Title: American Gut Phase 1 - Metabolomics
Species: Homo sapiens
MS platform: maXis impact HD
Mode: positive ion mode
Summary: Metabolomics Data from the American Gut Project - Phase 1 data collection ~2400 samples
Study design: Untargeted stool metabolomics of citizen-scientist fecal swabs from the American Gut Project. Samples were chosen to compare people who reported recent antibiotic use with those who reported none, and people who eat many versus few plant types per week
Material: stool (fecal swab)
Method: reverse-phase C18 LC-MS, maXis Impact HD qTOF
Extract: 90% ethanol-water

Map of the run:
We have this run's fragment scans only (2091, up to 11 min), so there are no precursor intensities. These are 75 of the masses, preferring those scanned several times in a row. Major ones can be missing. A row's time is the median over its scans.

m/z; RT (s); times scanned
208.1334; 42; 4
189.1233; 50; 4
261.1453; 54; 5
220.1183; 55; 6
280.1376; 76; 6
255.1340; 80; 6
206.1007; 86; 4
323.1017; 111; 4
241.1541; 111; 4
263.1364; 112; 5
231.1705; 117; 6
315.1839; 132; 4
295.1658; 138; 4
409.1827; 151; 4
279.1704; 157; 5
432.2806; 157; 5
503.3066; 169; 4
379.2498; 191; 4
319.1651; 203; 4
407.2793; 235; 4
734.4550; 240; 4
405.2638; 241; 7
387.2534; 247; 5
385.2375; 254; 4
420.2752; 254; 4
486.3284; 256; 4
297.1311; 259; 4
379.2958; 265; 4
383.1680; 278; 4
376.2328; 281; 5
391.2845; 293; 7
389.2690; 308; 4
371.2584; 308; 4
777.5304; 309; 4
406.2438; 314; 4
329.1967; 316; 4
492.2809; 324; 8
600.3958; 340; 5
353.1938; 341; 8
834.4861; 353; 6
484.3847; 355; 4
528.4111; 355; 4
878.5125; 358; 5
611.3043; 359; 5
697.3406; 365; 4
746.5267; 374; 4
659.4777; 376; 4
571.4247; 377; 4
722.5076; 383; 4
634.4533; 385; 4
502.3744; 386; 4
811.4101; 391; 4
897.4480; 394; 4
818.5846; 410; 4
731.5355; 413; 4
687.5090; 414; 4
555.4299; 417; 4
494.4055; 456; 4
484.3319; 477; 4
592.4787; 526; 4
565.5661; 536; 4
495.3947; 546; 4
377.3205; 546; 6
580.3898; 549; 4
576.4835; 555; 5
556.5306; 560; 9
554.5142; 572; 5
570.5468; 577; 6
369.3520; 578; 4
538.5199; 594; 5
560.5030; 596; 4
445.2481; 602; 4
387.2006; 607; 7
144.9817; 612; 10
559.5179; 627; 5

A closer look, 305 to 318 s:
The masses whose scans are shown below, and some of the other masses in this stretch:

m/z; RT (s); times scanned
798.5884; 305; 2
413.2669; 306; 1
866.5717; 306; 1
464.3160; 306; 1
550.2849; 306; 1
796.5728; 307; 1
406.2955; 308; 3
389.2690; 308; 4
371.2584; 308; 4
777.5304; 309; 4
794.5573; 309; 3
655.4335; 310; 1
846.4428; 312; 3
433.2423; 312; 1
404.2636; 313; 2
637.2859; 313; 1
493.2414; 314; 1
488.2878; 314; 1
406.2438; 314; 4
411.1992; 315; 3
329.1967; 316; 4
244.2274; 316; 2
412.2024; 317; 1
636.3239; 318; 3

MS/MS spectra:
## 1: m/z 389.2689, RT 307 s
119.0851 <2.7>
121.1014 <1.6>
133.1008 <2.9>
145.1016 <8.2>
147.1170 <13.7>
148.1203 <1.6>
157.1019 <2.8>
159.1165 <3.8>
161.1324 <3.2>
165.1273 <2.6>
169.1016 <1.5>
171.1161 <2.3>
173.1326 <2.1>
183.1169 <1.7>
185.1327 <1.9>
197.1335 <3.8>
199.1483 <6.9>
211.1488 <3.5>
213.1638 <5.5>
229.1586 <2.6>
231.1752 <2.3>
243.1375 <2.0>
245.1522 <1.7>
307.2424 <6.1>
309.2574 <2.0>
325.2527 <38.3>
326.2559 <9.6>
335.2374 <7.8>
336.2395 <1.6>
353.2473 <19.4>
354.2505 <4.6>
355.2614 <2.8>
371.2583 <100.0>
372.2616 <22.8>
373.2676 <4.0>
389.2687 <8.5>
Peaks explained: 371.2583 C24H35O3+, 353.2473 C24H33O2+, 325.2527 C23H33O+, 147.1170 C11H15+. Composition C24H37O4+; not identified further. Confidence 1.00. Likely class: Steroids and steroid derivatives.

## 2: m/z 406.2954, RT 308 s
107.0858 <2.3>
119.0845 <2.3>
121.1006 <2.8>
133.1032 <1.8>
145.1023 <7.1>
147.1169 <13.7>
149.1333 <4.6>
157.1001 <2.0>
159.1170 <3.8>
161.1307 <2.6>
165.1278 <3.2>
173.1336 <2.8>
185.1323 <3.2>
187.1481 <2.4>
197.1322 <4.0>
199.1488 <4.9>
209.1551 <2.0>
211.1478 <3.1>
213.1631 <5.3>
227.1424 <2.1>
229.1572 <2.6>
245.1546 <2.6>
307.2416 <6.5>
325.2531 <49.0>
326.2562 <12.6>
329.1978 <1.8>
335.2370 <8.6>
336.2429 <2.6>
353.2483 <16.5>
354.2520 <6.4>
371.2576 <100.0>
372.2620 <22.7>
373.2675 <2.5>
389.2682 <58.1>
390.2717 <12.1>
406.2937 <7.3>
Likely formula C24H36O4 ([M+NH4]+, ion C24H40NO4+). Confidence 0.99. Likely class: Steroids and steroid derivatives.
Candidates for C24H36O4 [M+NH4]+, with the chance of each:
  3,12-Diketocholanic acid, CC(CCC(=O)O)C1CCC2C3CCC4CC(=O)CCC4(C)C3CC(=O)C12C, p=0.40
  3,7-Diketocholanic acid, CC(CCC(=O)O)C1CCC2C3C(=O)CC4CC(=O)CCC4(C)C3CCC12C, p=0.03
  not listed, p=0.57

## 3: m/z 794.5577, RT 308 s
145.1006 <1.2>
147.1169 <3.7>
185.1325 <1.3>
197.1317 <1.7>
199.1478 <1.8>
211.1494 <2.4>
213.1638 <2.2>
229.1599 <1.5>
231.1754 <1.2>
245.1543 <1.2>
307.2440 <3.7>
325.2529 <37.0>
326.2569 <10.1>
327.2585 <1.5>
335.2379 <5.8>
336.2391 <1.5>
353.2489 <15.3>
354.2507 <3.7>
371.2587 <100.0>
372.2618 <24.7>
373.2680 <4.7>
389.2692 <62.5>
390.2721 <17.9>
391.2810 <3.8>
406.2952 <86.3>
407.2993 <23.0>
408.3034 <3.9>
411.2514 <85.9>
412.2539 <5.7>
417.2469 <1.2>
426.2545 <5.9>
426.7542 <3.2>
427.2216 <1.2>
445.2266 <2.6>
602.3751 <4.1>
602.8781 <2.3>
Appears at about the same time as scan 2, and the two masses fit one molecule, C24H36O4, as [M+NH4]+ there and [2M+NH4]+ here. So this ion is probably C48H76NO8+.

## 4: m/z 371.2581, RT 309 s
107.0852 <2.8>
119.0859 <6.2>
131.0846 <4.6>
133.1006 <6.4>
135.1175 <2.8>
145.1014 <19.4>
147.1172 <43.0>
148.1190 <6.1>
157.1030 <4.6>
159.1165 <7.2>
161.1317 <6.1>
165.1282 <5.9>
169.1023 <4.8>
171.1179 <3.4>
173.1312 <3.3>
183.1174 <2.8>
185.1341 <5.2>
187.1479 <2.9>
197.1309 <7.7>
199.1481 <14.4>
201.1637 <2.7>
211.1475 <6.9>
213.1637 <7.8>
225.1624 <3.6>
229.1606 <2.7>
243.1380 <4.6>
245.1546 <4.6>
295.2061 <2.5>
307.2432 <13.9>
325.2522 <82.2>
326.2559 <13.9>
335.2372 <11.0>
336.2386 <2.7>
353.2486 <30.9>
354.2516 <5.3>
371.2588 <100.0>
Appears at about the same time as scan 2, and the two masses fit one molecule, C24H36O4, as [M+NH4]+ there and [M+H-H2O]+ here. So this ion is probably C24H35O3+.

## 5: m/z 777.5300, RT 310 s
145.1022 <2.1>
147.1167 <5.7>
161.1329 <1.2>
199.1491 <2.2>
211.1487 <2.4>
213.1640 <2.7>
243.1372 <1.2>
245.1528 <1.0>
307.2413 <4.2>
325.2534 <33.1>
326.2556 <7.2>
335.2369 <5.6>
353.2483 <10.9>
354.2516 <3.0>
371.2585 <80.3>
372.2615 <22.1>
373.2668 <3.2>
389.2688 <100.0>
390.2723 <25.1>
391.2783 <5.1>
Comes out with scan 2, and together they fit one molecule, C24H36O4, as [M+NH4]+ there and [2M+H]+ here. The ion is then C48H73O8+.

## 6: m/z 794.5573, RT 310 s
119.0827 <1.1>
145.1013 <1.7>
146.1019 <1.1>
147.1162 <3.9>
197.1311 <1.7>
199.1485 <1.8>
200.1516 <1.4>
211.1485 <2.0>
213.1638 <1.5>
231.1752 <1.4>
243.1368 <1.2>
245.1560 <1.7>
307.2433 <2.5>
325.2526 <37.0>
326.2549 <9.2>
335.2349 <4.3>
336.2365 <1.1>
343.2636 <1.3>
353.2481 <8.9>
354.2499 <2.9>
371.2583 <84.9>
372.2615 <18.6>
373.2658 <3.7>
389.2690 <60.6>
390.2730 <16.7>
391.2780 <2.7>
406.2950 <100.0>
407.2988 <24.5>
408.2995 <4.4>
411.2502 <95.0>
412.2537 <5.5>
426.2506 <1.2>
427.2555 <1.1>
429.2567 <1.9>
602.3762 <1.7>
Comes out with scan 2, and the two masses fit one molecule, C24H36O4, as [M+NH4]+ there and [2M+NH4]+ here. The ion is then C48H76NO8+.

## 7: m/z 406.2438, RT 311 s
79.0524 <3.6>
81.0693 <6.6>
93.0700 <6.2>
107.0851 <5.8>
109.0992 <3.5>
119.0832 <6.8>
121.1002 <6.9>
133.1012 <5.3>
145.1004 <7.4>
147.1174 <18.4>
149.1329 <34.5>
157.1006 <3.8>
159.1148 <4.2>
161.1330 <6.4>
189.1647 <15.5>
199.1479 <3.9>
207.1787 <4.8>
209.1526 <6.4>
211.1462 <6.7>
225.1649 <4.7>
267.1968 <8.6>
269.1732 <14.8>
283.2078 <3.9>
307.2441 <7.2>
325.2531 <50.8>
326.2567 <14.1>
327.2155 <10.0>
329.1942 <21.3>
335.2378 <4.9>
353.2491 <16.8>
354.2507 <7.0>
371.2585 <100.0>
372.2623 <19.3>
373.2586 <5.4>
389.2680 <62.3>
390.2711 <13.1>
Composition C19H36NO8+; not identified further. A better scan would help confirm this. Much of the strong signal is not assigned to this ion.

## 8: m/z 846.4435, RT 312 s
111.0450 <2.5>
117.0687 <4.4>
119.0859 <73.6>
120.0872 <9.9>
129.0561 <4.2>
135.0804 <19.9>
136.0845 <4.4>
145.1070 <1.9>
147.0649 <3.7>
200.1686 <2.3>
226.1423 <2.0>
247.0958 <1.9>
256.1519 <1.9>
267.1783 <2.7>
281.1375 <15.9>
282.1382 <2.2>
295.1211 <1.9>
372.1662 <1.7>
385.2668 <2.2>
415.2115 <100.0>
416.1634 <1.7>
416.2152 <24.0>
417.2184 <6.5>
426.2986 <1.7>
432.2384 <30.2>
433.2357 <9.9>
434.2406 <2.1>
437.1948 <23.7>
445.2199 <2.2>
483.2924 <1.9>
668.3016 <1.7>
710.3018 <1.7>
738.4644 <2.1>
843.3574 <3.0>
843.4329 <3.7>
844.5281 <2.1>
Low-mass fragments fit 135.0804 C9H11O+, 119.0859 C9H11+. No formula scored well. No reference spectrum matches.

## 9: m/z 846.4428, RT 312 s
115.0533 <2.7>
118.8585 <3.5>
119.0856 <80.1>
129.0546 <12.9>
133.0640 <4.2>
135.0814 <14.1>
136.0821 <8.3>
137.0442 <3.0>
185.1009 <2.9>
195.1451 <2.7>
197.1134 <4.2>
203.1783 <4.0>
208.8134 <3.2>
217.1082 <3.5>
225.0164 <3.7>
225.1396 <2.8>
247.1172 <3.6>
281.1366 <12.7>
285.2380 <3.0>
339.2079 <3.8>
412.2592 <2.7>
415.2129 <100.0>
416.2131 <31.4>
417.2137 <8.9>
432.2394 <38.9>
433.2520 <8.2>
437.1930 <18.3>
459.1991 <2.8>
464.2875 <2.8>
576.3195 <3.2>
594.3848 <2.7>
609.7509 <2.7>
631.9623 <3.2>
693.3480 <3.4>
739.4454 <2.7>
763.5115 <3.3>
Low-mass fragments fit 129.0546 C6H9O3+, 119.0856 C9H11+. No formula scored well. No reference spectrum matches.

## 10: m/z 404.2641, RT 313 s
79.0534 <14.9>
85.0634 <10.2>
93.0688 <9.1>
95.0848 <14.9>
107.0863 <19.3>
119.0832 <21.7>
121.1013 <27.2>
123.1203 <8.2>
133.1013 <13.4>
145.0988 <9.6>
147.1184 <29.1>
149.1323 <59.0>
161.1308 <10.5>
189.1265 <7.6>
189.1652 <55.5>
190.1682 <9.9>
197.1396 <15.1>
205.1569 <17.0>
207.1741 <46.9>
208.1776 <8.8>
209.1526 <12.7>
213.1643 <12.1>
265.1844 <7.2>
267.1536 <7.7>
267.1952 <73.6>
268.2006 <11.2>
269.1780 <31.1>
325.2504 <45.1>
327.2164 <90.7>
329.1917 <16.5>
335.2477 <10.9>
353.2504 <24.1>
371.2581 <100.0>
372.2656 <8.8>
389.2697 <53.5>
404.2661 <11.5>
Ion formula probably C20H38NO7+. Confidence 0.81.

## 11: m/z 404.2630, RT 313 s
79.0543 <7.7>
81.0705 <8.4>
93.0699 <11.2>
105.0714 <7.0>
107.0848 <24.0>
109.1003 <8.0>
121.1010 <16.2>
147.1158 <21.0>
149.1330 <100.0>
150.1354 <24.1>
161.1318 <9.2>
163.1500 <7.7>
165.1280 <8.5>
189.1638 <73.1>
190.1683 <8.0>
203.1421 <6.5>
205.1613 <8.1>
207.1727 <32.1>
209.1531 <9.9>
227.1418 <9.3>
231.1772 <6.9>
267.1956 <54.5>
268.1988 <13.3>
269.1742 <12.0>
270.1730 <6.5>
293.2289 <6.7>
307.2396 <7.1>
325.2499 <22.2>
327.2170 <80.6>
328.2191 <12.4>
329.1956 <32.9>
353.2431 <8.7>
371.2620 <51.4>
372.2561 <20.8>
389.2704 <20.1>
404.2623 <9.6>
Fragments: 329.1956 C17H29O6+, 327.2170 C18H31O5+, 267.1956 C16H27O3+, 207.1727 C14H23O+, 189.1638 C14H21+, 149.1330 C11H17+. Likely formula C20H34O7 ([M+NH4]+, ion C20H38NO7+). Confidence 0.96.

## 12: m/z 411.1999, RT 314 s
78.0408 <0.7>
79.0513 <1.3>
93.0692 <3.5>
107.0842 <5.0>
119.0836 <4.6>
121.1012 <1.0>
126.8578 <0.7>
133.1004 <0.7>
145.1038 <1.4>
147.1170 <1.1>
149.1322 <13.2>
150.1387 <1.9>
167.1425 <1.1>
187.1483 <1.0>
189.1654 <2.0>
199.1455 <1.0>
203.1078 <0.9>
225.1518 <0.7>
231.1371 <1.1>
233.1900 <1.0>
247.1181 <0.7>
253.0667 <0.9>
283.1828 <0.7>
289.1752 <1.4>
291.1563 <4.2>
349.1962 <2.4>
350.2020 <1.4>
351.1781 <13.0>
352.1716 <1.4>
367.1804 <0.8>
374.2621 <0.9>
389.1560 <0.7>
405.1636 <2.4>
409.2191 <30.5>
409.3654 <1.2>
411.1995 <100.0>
Neutral losses: C2H4O2 to 351.1781. Assigned ions: 349.1962 C18H30NaO5+, 291.1563 C15H24NaO4+, 149.1322 C11H17+, 93.0692 C7H9+. Likely formula C19H32O8 ([M+Na]+, ion C19H32NaO8+). Confidence 0.95. Likely class: Carboxylic acids and derivatives.

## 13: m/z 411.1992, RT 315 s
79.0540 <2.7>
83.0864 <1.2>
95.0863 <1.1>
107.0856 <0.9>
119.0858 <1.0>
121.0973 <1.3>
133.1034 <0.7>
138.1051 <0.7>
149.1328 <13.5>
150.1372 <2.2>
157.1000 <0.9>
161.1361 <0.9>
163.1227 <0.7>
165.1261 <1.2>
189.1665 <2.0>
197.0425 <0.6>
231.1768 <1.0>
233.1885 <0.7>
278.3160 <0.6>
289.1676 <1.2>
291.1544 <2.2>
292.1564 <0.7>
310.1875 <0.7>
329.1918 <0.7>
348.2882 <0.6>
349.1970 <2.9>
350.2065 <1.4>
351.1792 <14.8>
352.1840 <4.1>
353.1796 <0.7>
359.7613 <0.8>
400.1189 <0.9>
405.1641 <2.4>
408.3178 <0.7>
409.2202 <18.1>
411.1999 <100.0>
Neutral losses: C2H4O2 to 351.1792. Peaks explained: 349.1970 C18H30NaO5+, 291.1544 C15H24NaO4+, 165.1261 C11H17O+, 149.1328 C11H17+, 95.0863 C7H11+, 79.0540 C6H7+. Likely formula C19H32O8 ([M+Na]+, ion C19H32NaO8+). Confidence 0.95. Likely class: Carboxylic acids and derivatives.

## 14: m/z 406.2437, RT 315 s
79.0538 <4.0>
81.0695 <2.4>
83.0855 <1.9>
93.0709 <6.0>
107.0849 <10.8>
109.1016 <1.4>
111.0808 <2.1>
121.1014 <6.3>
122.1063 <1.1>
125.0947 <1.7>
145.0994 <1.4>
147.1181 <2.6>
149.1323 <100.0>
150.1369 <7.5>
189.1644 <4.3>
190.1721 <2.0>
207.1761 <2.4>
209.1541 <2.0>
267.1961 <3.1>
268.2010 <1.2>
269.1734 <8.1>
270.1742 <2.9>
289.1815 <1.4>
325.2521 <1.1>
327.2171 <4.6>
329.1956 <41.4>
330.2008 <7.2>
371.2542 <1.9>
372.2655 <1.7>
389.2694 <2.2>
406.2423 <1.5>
Appears at about the same time as scan 12, and the two masses fit one molecule, C19H32O8, as [M+Na]+ there and [M+NH4]+ here. The ion is then C19H36NO8+.

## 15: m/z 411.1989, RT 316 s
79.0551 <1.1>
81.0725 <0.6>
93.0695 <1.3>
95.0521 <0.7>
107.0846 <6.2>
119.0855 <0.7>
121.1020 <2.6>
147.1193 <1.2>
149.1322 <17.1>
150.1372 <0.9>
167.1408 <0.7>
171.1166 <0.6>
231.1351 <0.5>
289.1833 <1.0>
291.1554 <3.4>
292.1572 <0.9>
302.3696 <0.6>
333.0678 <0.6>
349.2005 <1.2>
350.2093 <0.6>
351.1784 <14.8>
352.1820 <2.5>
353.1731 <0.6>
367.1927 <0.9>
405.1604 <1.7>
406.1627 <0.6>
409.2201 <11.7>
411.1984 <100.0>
Assigned product ions: 291.1554 C15H24NaO4+, 149.1322 C11H17+, 107.0846 C8H11+. Likely formula C19H32O8 ([M+Na]+, ion C19H32NaO8+). Confidence 0.99. Likely class: Carboxylic acids and derivatives.

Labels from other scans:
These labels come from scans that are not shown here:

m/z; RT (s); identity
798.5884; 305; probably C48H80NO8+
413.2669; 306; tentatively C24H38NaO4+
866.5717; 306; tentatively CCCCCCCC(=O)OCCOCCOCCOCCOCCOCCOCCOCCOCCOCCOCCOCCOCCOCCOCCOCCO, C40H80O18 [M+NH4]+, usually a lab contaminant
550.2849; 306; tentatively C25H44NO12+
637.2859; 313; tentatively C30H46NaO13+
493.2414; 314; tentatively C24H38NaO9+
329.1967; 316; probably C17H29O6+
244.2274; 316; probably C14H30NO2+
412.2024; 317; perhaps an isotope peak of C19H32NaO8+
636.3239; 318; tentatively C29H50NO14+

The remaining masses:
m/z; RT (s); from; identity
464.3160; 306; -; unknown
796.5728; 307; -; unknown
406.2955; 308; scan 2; probably C24H36O4 [M+NH4]+
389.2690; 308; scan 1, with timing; probably [M+H]+ of the molecule that gives 406.2955 (C24H36O4)
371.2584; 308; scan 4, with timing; probably [M+H-H2O]+ of the molecule that gives 406.2955 (C24H36O4)
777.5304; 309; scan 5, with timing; probably [2M+H]+ of the molecule that gives 406.2955 (C24H36O4)
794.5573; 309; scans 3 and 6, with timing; probably [2M+NH4]+ of the molecule that gives 406.2955 (C24H36O4)
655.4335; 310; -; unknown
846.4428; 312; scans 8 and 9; unknown
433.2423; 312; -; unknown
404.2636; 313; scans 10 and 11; probably C20H34O7 [M+NH4]+
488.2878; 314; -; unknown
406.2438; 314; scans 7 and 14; probably C19H32O8 [M+NH4]+
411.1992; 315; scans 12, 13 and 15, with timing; probably [M+Na]+ of the molecule that gives 406.2438 (C19H32O8)

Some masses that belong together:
- At 308 s, 5 masses probably come from one molecule, C24H36O4: 406.2955 [M+NH4]+, 389.2690 [M+H]+, 371.2584 [M+H-H2O]+, 777.5304 [2M+H]+ and 794.5573 [2M+NH4]+.
- At 314 s, 2 masses probably come from one molecule, C19H32O8: 406.2438 [M+NH4]+ and 411.1992 [M+Na]+.